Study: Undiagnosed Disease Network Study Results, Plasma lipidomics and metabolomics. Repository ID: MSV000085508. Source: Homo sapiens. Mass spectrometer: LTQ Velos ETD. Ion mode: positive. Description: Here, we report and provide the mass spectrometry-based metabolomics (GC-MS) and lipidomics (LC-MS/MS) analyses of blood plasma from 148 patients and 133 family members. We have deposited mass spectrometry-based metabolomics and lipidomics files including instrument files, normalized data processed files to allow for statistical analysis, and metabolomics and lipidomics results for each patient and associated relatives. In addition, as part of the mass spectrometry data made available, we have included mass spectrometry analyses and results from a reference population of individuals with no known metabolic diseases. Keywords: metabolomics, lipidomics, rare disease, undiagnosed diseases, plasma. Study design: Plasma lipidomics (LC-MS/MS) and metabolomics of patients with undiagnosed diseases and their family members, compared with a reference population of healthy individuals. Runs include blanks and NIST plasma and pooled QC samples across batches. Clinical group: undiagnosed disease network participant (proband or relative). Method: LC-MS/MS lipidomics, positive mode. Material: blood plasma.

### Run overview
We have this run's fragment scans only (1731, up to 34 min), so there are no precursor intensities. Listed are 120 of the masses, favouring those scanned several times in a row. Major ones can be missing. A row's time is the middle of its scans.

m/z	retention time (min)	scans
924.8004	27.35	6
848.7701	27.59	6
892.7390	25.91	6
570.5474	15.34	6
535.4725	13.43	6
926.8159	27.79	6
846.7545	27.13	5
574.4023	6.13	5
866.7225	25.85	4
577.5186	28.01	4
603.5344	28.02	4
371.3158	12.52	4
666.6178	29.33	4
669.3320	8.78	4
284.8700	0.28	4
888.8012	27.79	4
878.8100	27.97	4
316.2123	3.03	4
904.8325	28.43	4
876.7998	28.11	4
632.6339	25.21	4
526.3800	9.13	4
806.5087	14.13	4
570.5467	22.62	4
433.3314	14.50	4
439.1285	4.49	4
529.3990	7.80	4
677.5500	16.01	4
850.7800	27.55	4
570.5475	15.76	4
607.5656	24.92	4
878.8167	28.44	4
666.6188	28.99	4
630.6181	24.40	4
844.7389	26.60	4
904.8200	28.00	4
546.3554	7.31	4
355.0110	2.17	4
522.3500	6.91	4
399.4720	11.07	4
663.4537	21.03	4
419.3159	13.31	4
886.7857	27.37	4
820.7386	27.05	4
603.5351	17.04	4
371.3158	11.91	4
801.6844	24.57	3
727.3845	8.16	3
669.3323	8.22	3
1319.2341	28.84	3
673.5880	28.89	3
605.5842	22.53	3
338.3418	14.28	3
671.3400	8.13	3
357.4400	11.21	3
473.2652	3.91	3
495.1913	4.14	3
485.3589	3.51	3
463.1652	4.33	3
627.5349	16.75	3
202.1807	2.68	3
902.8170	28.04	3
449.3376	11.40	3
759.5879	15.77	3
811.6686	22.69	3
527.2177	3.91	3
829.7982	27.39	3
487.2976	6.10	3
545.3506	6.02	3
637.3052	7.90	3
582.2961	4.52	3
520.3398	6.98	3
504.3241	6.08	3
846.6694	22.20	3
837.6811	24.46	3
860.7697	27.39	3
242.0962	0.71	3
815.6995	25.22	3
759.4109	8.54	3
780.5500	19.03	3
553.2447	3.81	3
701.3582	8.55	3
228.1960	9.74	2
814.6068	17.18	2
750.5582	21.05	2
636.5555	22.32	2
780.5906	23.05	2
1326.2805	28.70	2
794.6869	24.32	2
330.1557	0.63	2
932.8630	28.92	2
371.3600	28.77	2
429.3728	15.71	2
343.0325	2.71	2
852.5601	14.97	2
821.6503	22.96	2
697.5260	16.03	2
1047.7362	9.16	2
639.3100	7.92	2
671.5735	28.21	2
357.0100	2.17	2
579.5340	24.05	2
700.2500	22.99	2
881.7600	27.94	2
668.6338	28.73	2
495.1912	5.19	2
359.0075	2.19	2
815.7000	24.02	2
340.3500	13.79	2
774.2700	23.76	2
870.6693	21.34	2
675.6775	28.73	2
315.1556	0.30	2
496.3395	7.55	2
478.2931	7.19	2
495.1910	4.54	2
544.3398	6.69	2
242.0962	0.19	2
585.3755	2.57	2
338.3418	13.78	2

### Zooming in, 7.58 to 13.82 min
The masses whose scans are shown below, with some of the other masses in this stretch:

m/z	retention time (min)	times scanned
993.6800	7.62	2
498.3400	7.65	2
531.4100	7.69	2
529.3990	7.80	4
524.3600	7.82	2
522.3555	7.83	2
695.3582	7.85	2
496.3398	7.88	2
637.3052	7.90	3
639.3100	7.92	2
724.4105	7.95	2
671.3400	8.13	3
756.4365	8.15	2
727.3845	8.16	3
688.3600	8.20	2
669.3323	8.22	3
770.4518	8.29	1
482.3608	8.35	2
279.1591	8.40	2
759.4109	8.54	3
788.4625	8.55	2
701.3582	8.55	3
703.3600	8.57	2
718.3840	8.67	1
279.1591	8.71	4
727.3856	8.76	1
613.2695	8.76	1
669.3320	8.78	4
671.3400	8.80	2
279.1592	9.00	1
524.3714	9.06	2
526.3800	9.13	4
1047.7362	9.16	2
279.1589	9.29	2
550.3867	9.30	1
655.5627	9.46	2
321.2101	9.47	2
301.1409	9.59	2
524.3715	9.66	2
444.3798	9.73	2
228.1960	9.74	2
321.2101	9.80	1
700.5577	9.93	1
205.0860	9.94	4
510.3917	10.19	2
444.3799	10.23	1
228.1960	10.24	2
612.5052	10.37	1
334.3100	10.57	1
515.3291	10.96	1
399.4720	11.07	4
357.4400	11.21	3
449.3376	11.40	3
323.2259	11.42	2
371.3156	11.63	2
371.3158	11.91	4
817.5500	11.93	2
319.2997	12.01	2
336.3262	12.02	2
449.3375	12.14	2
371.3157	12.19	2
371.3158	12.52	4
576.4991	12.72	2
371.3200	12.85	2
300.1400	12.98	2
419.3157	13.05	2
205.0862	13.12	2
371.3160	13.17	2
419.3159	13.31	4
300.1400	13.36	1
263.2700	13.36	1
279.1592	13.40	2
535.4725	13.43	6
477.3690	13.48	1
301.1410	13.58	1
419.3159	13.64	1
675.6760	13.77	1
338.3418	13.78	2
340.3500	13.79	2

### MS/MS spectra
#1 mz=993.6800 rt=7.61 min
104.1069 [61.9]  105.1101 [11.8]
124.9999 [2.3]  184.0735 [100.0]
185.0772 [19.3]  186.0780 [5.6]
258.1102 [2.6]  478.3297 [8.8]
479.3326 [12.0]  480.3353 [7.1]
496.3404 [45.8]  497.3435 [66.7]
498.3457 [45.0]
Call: Ion formula probably C48H101N2O14P2+. The selected precursor is its M+2 isotope peak.

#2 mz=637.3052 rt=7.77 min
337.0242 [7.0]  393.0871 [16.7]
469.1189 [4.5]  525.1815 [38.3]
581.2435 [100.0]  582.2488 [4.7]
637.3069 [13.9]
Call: Losses from the precursor: C4H8 to 581.2435. Formula candidates: C33H51O8P2+, score 0.20. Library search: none.

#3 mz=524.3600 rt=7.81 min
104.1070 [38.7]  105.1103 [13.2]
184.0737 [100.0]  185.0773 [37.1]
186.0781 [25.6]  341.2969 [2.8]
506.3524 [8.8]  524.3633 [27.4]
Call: Ion formula probably C26H53NO7P+. The selected precursor is its M+2 isotope peak.

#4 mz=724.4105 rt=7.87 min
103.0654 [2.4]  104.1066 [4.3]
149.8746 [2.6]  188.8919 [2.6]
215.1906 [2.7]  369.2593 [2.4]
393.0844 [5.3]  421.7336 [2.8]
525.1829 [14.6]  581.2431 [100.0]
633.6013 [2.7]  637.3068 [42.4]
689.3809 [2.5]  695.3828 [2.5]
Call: Formula candidates: C34H62NO15+, score 0.60; C47H54N3O4+, score 0.09. The first would be C34H58O15 as [M+NH4]+. Under C34H62NO15+: fragments: 637.3068 C29H49O15+, 581.2431 C25H41O15+, 525.1829 C21H33O15+. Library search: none.

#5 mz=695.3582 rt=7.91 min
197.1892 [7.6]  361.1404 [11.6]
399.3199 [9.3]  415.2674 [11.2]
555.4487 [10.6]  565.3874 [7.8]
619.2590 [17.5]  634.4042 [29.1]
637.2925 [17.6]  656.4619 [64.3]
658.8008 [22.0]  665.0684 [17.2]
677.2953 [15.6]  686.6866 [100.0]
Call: Ion formula probably C35H57N2O8P2+. This ion alone may not settle the call. Much of the strong signal is not assigned to this ion.

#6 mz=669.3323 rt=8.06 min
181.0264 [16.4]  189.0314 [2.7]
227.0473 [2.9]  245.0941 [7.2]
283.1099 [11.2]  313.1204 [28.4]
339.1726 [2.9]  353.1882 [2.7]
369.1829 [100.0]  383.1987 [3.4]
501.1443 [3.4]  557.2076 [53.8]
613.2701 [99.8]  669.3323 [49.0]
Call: Losses from the precursor: C4H8 to 613.2701. Formula candidates: C34H55O9P2+, score 0.08. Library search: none.

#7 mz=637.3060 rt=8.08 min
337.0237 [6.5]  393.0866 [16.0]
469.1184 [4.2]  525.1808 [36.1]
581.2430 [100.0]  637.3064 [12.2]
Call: Ion formula probably C33H51O8P2+. This ion alone may not settle the call.
Annotated peaks:
- 337.0237 = C11H15O8P2+
- 393.0866 = C15H23O8P2+
- 469.1184 = C21H27O8P2+
- 525.1808 = C25H35O8P2+
- 581.2430 = C29H43O8P2+
- 637.3064 = C33H51O8P2+ (precursor)

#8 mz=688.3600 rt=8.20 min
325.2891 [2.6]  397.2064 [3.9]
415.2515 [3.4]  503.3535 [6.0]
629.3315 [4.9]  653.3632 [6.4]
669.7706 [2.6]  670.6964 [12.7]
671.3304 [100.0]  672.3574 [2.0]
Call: Formula candidates: C40H51FN3O4S+, score 0.09. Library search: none.

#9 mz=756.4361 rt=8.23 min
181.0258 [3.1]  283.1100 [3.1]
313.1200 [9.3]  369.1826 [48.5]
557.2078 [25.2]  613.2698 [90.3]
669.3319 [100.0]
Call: Formula candidates: C48H58N3O5+, score 0.09. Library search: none.

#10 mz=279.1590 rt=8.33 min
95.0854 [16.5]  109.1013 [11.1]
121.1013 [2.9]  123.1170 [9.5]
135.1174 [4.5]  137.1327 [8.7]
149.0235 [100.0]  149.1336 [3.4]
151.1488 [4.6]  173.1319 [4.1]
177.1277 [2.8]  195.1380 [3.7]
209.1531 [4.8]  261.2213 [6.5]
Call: C16H23O4+; most likely C16H22O4 as [M+H]+. No structure assigned. Likely class: Benzene and substituted derivatives.
Annotated peaks:
- 95.0854 = C7H11+
- 109.1013 = C8H13+
- 123.1170 = C9H15+
- 135.1174 = C10H15+
- 137.1327 = C10H17+
- 149.0235 = C8H5O3+
- 151.1488 = C11H19+
- 173.1319 = C13H17+
- 209.1531 = C13H21O2+

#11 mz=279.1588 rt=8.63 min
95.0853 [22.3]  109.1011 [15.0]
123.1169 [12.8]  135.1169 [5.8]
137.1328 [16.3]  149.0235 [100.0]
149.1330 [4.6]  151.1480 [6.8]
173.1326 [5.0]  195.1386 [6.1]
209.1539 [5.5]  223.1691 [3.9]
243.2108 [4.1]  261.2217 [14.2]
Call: C16H23O4+; most likely C16H22O4 as [M+H]+. No structure assigned. Likely class: Benzene and substituted derivatives.
Annotated peaks:
- 95.0853 = C7H11+
- 109.1011 = C8H13+
- 123.1169 = C9H15+
- 135.1169 = C10H15+
- 137.1328 = C10H17+
- 149.0235 = C8H5O3+
- 149.1330 = C11H17+
- 151.1480 = C11H19+
- 173.1326 = C13H17+
- 195.1386 = C12H19O2+
- 209.1539 = C13H21O2+

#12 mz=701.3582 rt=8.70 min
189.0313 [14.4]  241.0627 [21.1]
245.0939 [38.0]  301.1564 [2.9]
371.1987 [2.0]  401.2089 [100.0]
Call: Ion formula probably C35H59O10P2+.
Annotated peaks:
- 189.0313 = C7H10O4P+
- 241.0627 = C11H14O4P+
- 245.0939 = C11H18O4P+
- 401.2089 = C20H34O6P+

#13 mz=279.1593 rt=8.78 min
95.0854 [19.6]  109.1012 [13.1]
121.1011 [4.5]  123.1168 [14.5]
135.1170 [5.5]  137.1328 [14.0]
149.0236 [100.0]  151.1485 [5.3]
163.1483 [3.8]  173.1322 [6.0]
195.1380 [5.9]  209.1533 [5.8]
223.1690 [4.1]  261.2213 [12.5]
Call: C16H23O4+; most likely C16H22O4 as [M+H]+. No structure assigned. Likely class: Benzene and substituted derivatives.
Annotated peaks:
- 95.0854 = C7H11+
- 109.1012 = C8H13+
- 121.1011 = C9H13+
- 123.1168 = C9H15+
- 135.1170 = C10H15+
- 137.1328 = C10H17+
- 149.0236 = C8H5O3+
- 151.1485 = C11H19+
- 173.1322 = C13H17+
- 195.1380 = C12H19O2+
- 209.1533 = C13H21O2+
- 223.1690 = C14H23O2+

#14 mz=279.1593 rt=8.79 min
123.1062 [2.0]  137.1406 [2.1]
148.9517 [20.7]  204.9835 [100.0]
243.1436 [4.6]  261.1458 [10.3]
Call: The ion is C16H23O4+. A better scan would help confirm this. Much of the strong signal is not assigned to this ion.

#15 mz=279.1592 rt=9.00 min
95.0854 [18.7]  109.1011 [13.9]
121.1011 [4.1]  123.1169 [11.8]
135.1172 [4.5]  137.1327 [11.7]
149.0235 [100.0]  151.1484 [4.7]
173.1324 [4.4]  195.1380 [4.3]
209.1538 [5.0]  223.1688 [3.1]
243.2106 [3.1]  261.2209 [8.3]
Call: C16H23O4+; most likely C16H22O4 as [M+H]+. No structure assigned. Likely class: Benzene and substituted derivatives.
Annotated peaks:
- 95.0854 = C7H11+
- 109.1011 = C8H13+
- 121.1011 = C9H13+
- 123.1169 = C9H15+
- 135.1172 = C10H15+
- 137.1327 = C10H17+
- 149.0235 = C8H5O3+
- 151.1484 = C11H19+
- 173.1324 = C13H17+
- 195.1380 = C12H19O2+
- 209.1538 = C13H21O2+

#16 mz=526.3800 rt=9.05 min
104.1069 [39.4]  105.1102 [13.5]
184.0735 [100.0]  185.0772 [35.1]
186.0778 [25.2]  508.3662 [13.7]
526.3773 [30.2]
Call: Ion formula probably C26H55NO7P+. The selected precursor is its M+2 isotope peak.

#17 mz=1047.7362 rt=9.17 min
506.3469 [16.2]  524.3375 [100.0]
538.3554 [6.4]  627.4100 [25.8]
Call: The ion is C52H109N2O14P2+. A better scan would help confirm this. Much of the strong signal is not assigned to this ion.

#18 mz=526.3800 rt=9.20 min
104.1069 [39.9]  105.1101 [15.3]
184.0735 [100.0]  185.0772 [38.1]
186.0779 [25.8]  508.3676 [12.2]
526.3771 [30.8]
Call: Ion formula probably C26H55NO7P+. The selected precursor is its M+2 isotope peak.

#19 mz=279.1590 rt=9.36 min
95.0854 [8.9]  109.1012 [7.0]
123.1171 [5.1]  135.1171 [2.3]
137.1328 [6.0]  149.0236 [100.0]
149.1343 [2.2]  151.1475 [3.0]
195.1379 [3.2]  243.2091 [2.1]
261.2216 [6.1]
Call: C16H23O4+; most likely C16H22O4 as [M+H]+. No structure assigned. Likely class: Benzene and substituted derivatives.
Annotated peaks:
- 95.0854 = C7H11+
- 109.1012 = C8H13+
- 123.1171 = C9H15+
- 137.1328 = C10H17+
- 149.0236 = C8H5O3+

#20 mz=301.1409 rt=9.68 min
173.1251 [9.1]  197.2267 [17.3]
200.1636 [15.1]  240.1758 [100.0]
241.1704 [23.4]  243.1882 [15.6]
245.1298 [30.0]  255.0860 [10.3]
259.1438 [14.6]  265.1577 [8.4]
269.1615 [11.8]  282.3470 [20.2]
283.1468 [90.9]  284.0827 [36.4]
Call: The ion is C16H22NaO4+. This ion alone may not settle the call. Much of the strong signal is not assigned to this ion.

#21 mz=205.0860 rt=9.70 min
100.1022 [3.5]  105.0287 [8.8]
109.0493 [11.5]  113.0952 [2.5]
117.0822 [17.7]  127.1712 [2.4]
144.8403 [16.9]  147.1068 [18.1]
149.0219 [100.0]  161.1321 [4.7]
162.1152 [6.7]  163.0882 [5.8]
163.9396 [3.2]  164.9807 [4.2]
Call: Ion formula probably C12H13O3+. A better scan would help confirm this.

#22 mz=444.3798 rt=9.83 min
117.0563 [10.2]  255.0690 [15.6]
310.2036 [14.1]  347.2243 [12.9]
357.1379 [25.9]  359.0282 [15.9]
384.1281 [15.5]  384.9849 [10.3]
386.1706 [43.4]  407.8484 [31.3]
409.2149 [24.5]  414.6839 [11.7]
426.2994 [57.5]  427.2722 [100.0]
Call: Ion formula probably C24H50N3O4+. A better scan would help confirm this. Much of the strong signal is not assigned to this ion.

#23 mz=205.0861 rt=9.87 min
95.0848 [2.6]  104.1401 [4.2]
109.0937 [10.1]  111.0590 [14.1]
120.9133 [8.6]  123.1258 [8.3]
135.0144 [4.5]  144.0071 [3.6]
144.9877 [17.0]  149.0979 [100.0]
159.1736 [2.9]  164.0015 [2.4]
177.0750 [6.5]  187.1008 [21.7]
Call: Ion formula probably C12H13O3+. A better scan would help confirm this. Much of the strong signal is not assigned to this ion.

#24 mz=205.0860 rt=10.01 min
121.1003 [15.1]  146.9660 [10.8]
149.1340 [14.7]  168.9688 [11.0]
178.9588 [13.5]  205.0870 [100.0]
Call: Ion formula probably C12H13O3+. A better scan would help confirm this.

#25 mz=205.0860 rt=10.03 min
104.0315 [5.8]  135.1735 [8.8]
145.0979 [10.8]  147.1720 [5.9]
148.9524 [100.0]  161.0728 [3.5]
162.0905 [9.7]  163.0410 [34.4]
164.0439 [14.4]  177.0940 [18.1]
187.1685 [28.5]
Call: The ion is C12H13O3+. A better scan would help confirm this. Much of the strong signal is not assigned to this ion.

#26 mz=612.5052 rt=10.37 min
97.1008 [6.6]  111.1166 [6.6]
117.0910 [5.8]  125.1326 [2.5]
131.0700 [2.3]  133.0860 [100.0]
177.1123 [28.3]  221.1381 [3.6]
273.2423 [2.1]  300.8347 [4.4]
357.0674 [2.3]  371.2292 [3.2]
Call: C32H70NO9+; most likely C32H66O9 as [M+NH4]+. No structure assigned. Likely class: Organooxygen compounds.
Annotated peaks:
- 97.1008 = C7H13+
- 111.1166 = C8H15+
- 117.0910 = C6H13O2+
Structure candidates for C32H66O9 [M+NH4]+, most likely first:
- CCCCCCCCCCCCCCCCOCCOCCOCCOCCOCCOCCOCCOCCO 0.50
- other 0.50

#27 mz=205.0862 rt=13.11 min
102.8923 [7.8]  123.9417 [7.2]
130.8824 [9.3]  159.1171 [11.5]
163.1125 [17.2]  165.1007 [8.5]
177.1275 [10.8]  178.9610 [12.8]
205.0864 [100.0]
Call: Ion formula probably C12H13O3+. A better scan would help confirm this.

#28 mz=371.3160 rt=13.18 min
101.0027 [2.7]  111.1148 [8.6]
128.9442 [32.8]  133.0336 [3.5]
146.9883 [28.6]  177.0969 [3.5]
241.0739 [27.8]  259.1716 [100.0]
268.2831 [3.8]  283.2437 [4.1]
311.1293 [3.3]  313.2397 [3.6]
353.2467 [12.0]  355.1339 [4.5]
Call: The ion is C22H43O4+. A better scan would help confirm this. Much of the strong signal is not assigned to this ion.

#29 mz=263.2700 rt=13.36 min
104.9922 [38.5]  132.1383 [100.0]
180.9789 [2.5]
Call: Ion formula probably C14H35N2O2+. A better scan would help confirm this.
Annotated peaks:
- 132.1383 = C7H18NO+

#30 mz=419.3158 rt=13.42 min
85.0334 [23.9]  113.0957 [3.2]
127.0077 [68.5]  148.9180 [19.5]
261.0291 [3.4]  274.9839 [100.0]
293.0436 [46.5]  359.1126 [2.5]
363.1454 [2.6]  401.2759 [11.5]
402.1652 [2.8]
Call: The ion is C26H43O4+. A better scan would help confirm this. Much of the strong signal is not assigned to this ion.

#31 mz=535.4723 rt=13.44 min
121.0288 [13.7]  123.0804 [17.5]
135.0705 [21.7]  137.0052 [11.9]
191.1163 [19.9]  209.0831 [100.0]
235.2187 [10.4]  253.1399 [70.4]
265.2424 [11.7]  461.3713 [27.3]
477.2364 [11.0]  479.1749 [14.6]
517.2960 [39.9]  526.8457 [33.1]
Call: The ion is C34H63O4+. A better scan would help confirm this. Much of the strong signal is not assigned to this ion.

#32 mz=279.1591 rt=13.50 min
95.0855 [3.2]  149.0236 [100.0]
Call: [M+H]+ of C16H22O4; a weak lead is Dibutyl phthalate, CCCCOC(=O)c1ccccc1C(=O)OCCCC or something close to it. Likely class: Benzene and substituted derivatives.
Annotated peaks:
- 149.0236 = C8H5O3+

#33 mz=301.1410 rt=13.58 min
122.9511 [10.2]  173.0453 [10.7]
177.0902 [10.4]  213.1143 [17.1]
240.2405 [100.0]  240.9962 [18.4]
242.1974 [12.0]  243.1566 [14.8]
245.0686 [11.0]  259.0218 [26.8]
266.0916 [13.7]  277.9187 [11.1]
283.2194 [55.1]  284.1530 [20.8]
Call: The ion is C16H22NaO4+. This ion alone may not settle the call. Much of the strong signal is not assigned to this ion.

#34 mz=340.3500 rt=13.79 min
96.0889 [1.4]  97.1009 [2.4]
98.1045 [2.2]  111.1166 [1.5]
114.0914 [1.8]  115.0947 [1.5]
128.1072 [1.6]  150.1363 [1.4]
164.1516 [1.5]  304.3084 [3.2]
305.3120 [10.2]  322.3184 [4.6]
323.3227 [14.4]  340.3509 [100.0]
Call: Small ions: 128.1072 C7H14NO+, 114.0914 C6H12NO+, 111.1166 C8H15+, 97.1009 C7H13+. No confident formula. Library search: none.

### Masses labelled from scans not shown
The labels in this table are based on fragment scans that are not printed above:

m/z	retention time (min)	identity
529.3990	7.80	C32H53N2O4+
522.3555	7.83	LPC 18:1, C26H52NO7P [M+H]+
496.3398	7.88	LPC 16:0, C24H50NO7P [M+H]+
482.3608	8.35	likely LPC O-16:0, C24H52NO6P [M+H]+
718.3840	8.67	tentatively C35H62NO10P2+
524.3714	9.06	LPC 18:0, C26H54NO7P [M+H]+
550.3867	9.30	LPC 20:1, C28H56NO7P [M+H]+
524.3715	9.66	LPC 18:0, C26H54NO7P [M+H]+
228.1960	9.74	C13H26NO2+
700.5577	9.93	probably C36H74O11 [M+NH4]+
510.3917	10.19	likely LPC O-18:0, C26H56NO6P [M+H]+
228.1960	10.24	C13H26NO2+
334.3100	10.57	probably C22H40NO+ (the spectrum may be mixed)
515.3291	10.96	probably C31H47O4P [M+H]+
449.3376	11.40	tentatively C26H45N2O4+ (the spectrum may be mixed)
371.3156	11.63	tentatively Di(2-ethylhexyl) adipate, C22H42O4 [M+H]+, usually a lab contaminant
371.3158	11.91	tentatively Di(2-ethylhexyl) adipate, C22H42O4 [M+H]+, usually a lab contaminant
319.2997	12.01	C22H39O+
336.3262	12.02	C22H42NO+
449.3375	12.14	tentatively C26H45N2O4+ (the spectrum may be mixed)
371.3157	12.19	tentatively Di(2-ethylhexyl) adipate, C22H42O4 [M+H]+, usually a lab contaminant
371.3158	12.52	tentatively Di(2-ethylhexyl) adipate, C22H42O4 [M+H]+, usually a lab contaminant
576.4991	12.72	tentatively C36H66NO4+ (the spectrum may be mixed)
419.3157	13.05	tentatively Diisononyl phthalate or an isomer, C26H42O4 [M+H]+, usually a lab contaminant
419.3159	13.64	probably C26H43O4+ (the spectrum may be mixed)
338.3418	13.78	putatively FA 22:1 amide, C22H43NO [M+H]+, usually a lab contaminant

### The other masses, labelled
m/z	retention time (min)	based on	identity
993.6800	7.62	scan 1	perhaps an isotope peak of C48H101N2O14P2+
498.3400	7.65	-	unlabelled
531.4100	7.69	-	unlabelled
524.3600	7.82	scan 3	perhaps an isotope peak of C26H53NO7P+
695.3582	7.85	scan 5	tentatively C35H57N2O8P2+ (the spectrum may be mixed)
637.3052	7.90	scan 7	tentatively C33H51O8P2+
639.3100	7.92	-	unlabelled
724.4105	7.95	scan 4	unlabelled
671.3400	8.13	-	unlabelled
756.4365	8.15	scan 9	unlabelled
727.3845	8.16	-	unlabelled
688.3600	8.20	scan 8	unlabelled
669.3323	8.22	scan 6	unlabelled
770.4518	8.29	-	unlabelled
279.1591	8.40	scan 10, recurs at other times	probably C16H22O4 [M+H]+ (perhaps background, or a peak's tail)
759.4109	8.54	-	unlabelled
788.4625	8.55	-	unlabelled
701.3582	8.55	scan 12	tentatively C35H59O10P2+
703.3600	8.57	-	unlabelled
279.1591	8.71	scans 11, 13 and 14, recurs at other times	probably C16H22O4 [M+H]+ (perhaps background, or a peak's tail)
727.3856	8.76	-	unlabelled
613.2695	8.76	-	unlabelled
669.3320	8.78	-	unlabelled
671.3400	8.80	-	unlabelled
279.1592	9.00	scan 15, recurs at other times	probably C16H22O4 [M+H]+ (perhaps background, or a peak's tail)
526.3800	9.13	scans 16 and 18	perhaps an isotope peak of C26H55NO7P+
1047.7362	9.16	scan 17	probably C52H109N2O14P2+ (the spectrum may be mixed)
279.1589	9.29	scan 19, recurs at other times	probably C16H22O4 [M+H]+ (perhaps background, or a peak's tail)
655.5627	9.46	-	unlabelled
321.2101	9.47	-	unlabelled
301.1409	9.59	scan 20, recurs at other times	probably C16H22NaO4+ (the spectrum may be mixed) (perhaps background, or a peak's tail)
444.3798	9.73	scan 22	tentatively C24H50N3O4+ (the spectrum may be mixed)
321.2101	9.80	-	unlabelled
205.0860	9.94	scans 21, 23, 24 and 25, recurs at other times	tentatively C12H13O3+ (perhaps background, or a peak's tail)
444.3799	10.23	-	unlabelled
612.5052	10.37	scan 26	probably C32H66O9 [M+NH4]+
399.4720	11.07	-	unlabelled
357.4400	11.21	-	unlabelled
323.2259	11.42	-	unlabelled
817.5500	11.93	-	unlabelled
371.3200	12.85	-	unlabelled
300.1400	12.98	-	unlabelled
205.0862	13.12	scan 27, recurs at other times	tentatively C12H13O3+ (perhaps background, or a peak's tail)
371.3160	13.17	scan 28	probably C22H43O4+ (the spectrum may be mixed)
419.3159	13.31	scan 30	probably C26H43O4+ (the spectrum may be mixed)
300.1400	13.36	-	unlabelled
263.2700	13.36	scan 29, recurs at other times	tentatively C14H35N2O2+ (perhaps background, or a peak's tail)
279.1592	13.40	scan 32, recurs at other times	tentatively Dibutyl phthalate or an isomer, C16H22O4 [M+H]+, usually a lab contaminant (perhaps background, or a peak's tail)
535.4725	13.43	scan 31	probably C34H63O4+ (the spectrum may be mixed)
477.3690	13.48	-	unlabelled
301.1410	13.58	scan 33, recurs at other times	probably C16H22NaO4+ (the spectrum may be mixed) (perhaps background, or a peak's tail)
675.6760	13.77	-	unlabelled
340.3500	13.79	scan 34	unlabelled